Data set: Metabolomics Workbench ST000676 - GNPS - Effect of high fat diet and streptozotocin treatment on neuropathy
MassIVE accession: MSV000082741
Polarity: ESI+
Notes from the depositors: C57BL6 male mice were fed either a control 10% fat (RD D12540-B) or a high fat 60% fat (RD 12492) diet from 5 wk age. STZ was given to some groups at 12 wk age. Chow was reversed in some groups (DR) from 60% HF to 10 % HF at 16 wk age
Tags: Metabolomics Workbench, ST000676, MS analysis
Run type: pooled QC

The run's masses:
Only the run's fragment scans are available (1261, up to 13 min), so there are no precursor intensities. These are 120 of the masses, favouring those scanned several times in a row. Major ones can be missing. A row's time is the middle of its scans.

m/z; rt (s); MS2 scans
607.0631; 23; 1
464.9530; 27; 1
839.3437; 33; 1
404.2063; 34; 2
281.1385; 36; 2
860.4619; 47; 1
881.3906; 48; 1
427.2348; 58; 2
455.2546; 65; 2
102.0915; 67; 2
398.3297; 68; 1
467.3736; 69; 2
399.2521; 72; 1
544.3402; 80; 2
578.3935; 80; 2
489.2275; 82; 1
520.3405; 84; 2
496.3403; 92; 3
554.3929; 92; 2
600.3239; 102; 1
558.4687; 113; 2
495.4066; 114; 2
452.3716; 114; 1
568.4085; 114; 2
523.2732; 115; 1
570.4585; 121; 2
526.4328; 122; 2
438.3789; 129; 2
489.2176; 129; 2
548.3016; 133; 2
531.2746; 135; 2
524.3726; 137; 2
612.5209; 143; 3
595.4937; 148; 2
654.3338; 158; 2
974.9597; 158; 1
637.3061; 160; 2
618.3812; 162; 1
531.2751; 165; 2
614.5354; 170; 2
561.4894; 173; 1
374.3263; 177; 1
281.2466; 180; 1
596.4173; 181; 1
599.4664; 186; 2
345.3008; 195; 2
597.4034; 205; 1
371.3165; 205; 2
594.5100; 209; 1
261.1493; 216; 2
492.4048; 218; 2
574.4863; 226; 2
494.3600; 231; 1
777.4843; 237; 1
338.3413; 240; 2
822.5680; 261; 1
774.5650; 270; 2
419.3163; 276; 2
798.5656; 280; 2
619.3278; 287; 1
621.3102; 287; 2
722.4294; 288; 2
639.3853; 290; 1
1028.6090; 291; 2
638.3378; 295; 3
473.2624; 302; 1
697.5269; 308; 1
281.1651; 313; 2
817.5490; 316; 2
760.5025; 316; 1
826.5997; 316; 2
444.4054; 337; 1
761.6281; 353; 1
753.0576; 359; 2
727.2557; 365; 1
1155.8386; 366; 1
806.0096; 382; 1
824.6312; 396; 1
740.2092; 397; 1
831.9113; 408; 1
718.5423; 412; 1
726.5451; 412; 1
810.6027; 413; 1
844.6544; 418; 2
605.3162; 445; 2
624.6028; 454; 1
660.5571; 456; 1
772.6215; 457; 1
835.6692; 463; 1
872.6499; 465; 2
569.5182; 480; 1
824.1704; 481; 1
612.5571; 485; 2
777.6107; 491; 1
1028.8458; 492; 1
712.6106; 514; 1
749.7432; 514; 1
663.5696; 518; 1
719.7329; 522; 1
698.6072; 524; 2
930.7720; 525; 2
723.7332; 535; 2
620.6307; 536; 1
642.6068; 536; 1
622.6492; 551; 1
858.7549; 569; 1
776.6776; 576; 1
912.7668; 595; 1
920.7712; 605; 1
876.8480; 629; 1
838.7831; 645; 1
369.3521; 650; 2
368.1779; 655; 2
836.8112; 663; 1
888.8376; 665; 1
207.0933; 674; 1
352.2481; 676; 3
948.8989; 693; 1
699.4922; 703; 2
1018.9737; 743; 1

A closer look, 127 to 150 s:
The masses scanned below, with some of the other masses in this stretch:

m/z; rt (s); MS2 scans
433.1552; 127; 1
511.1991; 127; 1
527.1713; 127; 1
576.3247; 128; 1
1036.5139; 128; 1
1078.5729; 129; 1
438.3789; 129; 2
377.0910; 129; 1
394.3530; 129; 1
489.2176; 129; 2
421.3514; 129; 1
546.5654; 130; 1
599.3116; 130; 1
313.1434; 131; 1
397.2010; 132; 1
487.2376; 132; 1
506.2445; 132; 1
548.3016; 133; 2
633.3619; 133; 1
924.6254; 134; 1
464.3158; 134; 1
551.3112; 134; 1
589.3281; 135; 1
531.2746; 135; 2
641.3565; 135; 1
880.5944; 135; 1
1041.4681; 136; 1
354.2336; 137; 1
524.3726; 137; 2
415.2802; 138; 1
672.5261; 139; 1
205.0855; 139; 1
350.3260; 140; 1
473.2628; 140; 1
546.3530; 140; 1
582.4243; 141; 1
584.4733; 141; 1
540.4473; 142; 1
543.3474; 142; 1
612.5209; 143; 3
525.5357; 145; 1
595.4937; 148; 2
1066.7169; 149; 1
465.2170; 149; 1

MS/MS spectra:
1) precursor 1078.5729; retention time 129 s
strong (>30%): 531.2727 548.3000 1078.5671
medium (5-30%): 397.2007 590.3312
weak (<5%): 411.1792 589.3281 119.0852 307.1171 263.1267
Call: Tentative composition C66H80NO12+. Another ion of the same compound would help confirm this. Much of the strong signal is not assigned to this ion.

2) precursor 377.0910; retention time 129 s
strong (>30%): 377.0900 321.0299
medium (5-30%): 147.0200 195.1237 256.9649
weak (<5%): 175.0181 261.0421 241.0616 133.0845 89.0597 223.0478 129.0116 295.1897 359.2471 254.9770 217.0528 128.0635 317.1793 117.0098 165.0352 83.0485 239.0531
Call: Likely iron adduct ion: FeC17H23NO5+. Estimated probability 0.82.

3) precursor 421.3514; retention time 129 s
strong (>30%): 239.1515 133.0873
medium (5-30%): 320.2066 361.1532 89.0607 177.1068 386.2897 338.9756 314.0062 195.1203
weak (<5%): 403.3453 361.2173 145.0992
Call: Tentative composition C23H49O6+. A better scan would help confirm this.

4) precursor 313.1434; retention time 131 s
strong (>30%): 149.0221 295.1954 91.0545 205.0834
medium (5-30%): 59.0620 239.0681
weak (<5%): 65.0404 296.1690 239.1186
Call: Composition C19H21O4+; not identified further. A better scan would help confirm this.

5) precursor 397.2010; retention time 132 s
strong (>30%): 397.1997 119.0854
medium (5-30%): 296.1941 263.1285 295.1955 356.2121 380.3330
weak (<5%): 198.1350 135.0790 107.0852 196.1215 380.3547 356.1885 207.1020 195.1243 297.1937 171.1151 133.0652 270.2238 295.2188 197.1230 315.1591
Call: Likely formula C24H28O5 ([M+H]+, ion C24H29O5+). A better scan would help confirm this. Estimated probability 0.81.
Candidates for C24H30O6 [M+H-H2O]+, with the chance of each:
  Dimethyldibenzylidene sorbitol, Cc1ccc(C2OC3COC(c4ccc(C)c(C)c4)OC3C(C(O)CO)O2)cc1C: 0.17
  Cc1ccc(C)c(C2OC3COC(c4cc(C)ccc4C)OC3C(C(O)CO)O2)c1: 0.04
  other: 0.79
Annotated peaks:
  107.0852 C8H11+
  119.0854 C9H11+
  133.0652 C9H9O+
  207.1020 C12H15O3+
  263.1285 C15H19O4+
  397.1997 C24H29O5+ (precursor)

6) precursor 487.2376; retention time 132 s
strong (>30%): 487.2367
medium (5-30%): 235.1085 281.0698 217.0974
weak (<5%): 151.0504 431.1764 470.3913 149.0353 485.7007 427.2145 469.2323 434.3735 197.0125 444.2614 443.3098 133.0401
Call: Tentative formulas, best first: C25H35N4O4S+, score 0.12. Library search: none.

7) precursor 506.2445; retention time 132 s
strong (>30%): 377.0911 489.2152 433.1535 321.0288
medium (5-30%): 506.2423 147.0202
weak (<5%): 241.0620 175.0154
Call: Likely formula C23H38O7P2 ([M+NH4]+, ion C23H42NO7P2+). Estimated probability 0.81.
Candidates for C23H38O7P2 [M+NH4]+, with the chance of each:
  CC(C)(C)c1cc(C(C)(C)C)c(OP2OCC3(CO2)COP(=O)(O)OC3)c(C(C)(C)C)c1 (in silico): 0.18
  other: 0.82
Annotated peaks:
  147.0202 C5H8O3P+
  321.0288 C11H15O7P2+
  377.0911 C15H23O7P2+
  433.1535 C19H31O7P2+ loss of C4H11N
  489.2152 C23H39O7P2+ loss of NH3
  506.2423 C23H42NO7P2+ (precursor)

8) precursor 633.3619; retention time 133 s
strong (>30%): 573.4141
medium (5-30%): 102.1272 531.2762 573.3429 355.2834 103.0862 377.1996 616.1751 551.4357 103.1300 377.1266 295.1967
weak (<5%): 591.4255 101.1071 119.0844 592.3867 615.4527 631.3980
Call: Precursor loses C2H4O2 to 573.3429. By mass alone: 103.0862 C4H11N2O+, 102.1272 C6H16N+. No formula scored well. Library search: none.

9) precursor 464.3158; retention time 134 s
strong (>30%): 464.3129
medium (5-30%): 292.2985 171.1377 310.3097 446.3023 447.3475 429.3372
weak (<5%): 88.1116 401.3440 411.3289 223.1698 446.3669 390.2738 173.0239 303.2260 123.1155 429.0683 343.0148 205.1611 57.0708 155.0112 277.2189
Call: Probably LPE O-18:2, C23H46NO6P, as [M+H]+. Estimated probability 0.84.
Annotated peaks:
  57.0708 C4H9+
  88.1116 C5H14N+
  155.0112 C3H8O5P+
  171.1377 C10H19O2+
  223.1698 C14H23O2+
  292.2985 C20H38N+
  310.3097 C20H40NO+
  446.3023 C23H45NO5P+ loss of H2O
  464.3129 C23H47NO6P+ (precursor)

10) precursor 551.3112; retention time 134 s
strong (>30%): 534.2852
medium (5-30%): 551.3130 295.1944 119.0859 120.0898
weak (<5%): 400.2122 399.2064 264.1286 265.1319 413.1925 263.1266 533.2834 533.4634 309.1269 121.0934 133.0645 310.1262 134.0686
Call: Precursor loses NH3 to 534.2852. By mass alone: 119.0859 C9H11+. No formula scored well. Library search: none.

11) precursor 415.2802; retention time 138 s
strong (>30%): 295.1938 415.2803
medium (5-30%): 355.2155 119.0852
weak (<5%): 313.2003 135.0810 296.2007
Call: By mass alone: 119.0852 C9H11+. Tentative formulas, best first: C21H39N2O6+, score 0.44. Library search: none.

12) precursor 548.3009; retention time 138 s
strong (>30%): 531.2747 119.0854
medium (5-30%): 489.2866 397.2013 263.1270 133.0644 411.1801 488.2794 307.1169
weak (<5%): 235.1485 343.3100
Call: Tentative composition C33H42NO6+. A better scan would help confirm this. Estimated probability 0.87.
Annotated peaks:
  119.0854 C9H11+
  133.0644 C9H9O+
  263.1270 C15H19O4+
  307.1169 C16H19O6+
  397.2013 C24H29O5+
  411.1801 C24H27O6+
  488.2794 C31H38NO4+ loss of C2H4O2
  489.2866 C31H39NO4+•
  531.2747 C33H39O6+ loss of NH3

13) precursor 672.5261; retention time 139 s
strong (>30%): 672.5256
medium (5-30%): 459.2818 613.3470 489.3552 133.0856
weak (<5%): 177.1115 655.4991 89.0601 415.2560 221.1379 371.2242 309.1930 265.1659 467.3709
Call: Likely formula C34H70O11 ([M+NH4]+, ion C34H74NO11+). Estimated probability 0.85.
Candidates for C34H70O11 [M+NH4]+, with the chance of each:
  CCCCCCCCCCCCCCOCCOCCOCCOCCOCCOCCOCCOCCOCCOCCO: 0.35
  CCCCCCCCCCCCC(C)OCCOCCOCCOCCOCCOCCOCCOCCOCCOCCO (in silico): 0.05
  other: 0.60
Annotated peaks:
  89.0601 C4H9O2+
  133.0856 C6H13O3+
  177.1115 C8H17O4+
  221.1379 C10H21O5+
  415.2560 C18H39O10+
  459.2818 C20H43O11+
  655.4991 C34H71O11+ loss of NH3
  672.5256 C34H74NO11+ (precursor)

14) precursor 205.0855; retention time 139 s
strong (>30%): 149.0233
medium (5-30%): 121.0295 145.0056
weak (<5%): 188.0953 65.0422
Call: Tentatively Monobutyl phthalate, CCCCOC(=O)c1ccccc1C(=O)O or a related isomer (C12H14O4, [M+H-H2O]+). Estimated probability 0.59. Class: Benzene and substituted derivatives. A better scan would help confirm this.
Candidates for C12H14O4 [M+H-H2O]+, with the chance of each:
  Monobutyl phthalate, CCCCOC(=O)c1ccccc1C(=O)O: 0.46
  other: 0.54
Annotated peaks:
  149.0233 C8H5O3+ loss of C4H8

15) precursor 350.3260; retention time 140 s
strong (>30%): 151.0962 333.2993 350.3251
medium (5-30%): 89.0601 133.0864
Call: Tentatively 2-[2-(2-tridecoxyethoxy)ethoxy]ethanol, CCCCCCCCCCCCCOCCOCCOCCO or a related isomer (C19H40O4, [M+NH4]+). Estimated probability 0.51.
Annotated peaks:
  151.0962 C6H15O4+
  333.2993 C19H41O4+ loss of NH3
  350.3251 C19H44NO4+ (precursor)

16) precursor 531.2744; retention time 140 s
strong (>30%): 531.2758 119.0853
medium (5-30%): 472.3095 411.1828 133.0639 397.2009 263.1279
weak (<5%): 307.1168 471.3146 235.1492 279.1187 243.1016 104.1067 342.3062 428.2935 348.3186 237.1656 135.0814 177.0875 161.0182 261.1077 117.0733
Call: Tentative composition C33H39O6+. Another ion of the same compound would help confirm this. Estimated probability 0.67.
Annotated peaks:
  119.0853 C9H11+
  133.0639 C9H9O+
  235.1492 C18H19+
  243.1016 C15H15O3+
  263.1279 C15H19O4+
  307.1168 C16H19O6+
  397.2009 C24H29O5+
  531.2758 C33H39O6+ (precursor)

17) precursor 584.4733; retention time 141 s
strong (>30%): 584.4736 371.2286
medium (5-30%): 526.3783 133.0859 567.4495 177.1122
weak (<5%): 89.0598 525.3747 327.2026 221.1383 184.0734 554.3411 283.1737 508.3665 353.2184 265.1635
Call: Tentatively CCCCCCCCCCCCCCOCCOCCOCCOCCOCCOCCOCCOCCO or a related isomer (C30H62O9, [M+NH4]+). Estimated probability 0.51.
Candidates for C30H62O9 [M+NH4]+, with the chance of each:
  CCCCCCCCCCCCCCOCCOCCOCCOCCOCCOCCOCCOCCO: 0.39
  CCCCCCCCCCCCC(C)OCCOCCOCCOCCOCCOCCOCCOCCO (in silico): 0.05
  other: 0.56
Annotated peaks:
  89.0598 C4H9O2+
  133.0859 C6H13O3+
  177.1122 C8H17O4+
  327.2026 C14H31O8+
  371.2286 C16H35O9+
  567.4495 C30H63O9+ loss of NH3
  584.4736 C30H66NO9+ (precursor)

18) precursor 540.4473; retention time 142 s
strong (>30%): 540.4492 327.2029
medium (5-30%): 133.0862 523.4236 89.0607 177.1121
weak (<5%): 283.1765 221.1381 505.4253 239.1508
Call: Likely formula C28H58O8 ([M+NH4]+, ion C28H62NO8+). Estimated probability 0.87.
Candidates for C28H58O8 [M+NH4]+, with the chance of each:
  CCCCCCCCCCCCCCOCCOCCOCCOCCOCCOCCOCCO: 0.26
  CCCCCCCCCCCCC(C)OCCOCCOCCOCCOCCOCCOCCO (in silico): 0.06
  other: 0.68
Annotated peaks:
  327.2029 C14H31O8+
  523.4236 C28H59O8+ loss of NH3
  540.4492 C28H62NO8+ (precursor)

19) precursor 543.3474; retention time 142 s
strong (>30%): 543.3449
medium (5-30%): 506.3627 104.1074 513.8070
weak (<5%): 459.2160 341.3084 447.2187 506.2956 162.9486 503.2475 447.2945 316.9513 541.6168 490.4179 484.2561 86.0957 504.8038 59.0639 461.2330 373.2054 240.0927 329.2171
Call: By mass alone: 104.1074 C5H14NO+, 86.0957 C5H12N+. Commonly read as 104.1074 (choline), though other structures fit. No formula scored well. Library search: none.

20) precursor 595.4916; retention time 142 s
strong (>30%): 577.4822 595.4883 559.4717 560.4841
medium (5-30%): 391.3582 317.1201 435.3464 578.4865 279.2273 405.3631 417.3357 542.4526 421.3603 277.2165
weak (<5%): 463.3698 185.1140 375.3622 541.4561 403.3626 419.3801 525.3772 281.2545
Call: Precursor loses H2O to 577.4822, 2 H2O to 559.4717. No formula scored well. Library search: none.

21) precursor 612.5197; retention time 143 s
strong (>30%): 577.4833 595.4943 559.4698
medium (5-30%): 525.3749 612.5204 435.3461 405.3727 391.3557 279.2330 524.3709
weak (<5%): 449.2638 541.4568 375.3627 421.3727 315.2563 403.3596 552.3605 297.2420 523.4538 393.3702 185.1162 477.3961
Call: Likely formula C36H66O6 ([M+NH4]+, ion C36H70NO6+). Estimated probability 0.86.
Annotated peaks:
  279.2330 C18H31O2+
  391.3557 C26H47O2+
  405.3727 C27H49O2+
  559.4698 C36H63O4+ loss of 2 H2O + NH3
  577.4833 C36H65O5+ loss of H2O + NH3
  595.4943 C36H67O6+ loss of NH3
  612.5204 C36H70NO6+ (precursor)

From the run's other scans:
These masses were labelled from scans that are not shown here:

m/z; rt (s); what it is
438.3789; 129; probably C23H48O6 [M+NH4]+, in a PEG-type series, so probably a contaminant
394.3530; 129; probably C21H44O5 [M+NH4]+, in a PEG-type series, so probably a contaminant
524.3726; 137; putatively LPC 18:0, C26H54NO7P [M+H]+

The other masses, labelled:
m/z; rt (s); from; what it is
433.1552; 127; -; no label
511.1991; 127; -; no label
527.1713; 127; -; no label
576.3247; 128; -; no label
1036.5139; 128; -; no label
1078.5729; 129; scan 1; tentatively C66H80NO12+ (the spectrum may be mixed)
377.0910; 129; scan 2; probably an iron adduct ion
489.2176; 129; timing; probably [M+H]+ of the molecule that gives 506.2445 (C23H38O7P2)
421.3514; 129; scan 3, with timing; probably [M+H]+ of the molecule that gives 438.3789 (C23H48O6), in a PEG-type series, so probably a contaminant
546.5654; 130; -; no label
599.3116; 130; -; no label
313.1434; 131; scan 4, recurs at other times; probably C19H21O4+ (perhaps background, or a peak's tail)
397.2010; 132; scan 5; probably C24H28O5 [M+H]+
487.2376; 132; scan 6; no label
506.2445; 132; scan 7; probably C23H38O7P2 [M+NH4]+
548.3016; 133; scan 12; tentatively C33H42NO6+
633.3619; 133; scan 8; no label
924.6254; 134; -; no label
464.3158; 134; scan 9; likely LPE O-18:2, C23H46NO6P [M+H]+
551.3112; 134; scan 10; no label
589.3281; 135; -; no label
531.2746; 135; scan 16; tentatively C33H39O6+
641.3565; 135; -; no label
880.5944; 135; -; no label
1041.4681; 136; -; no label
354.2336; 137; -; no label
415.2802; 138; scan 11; no label
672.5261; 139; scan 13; probably C34H70O11 [M+NH4]+
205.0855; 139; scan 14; tentatively Monobutyl phthalate or an isomer, C12H14O4 [M+H-H2O]+, usually a lab contaminant
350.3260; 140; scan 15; tentatively 2-[2-(2-tridecoxyethoxy)ethoxy]ethanol or an isomer, C19H40O4 [M+NH4]+, usually a lab contaminant
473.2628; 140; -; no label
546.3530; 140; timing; probably [M+Na]+ of the molecule that gives 524.3726 (putatively LPC 18:0)
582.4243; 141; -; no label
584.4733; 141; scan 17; tentatively CCCCCCCCCCCCCCOCCOCCOCCOCCOCCOCCOCCOCCO or an isomer, C30H62O9 [M+NH4]+, usually a lab contaminant
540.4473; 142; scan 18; probably C28H58O8 [M+NH4]+
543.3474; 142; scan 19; no label
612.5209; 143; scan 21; probably C36H66O6 [M+NH4]+
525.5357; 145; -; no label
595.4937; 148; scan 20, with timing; probably [M+H]+ of the molecule that gives 612.5209 (C36H66O6)
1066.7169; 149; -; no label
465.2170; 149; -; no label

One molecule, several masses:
- At 129 s, 2 masses probably come from one molecule, C23H48O6, in a PEG-type series, so probably a contaminant: 438.3789 [M+NH4]+ and 421.3514 [M+H]+.
- At 132 s, 2 masses probably come from one molecule, C23H38O7P2: 506.2445 [M+NH4]+ and 489.2176 [M+H]+.
- At 137 s, 2 masses probably come from one molecule, putatively LPC 18:0 (C26H54NO7P): 524.3726 [M+H]+ and 546.3530 [M+Na]+.
- At 143 s, 2 masses probably come from one molecule, C36H66O6: 612.5209 [M+NH4]+ and 595.4937 [M+H]+.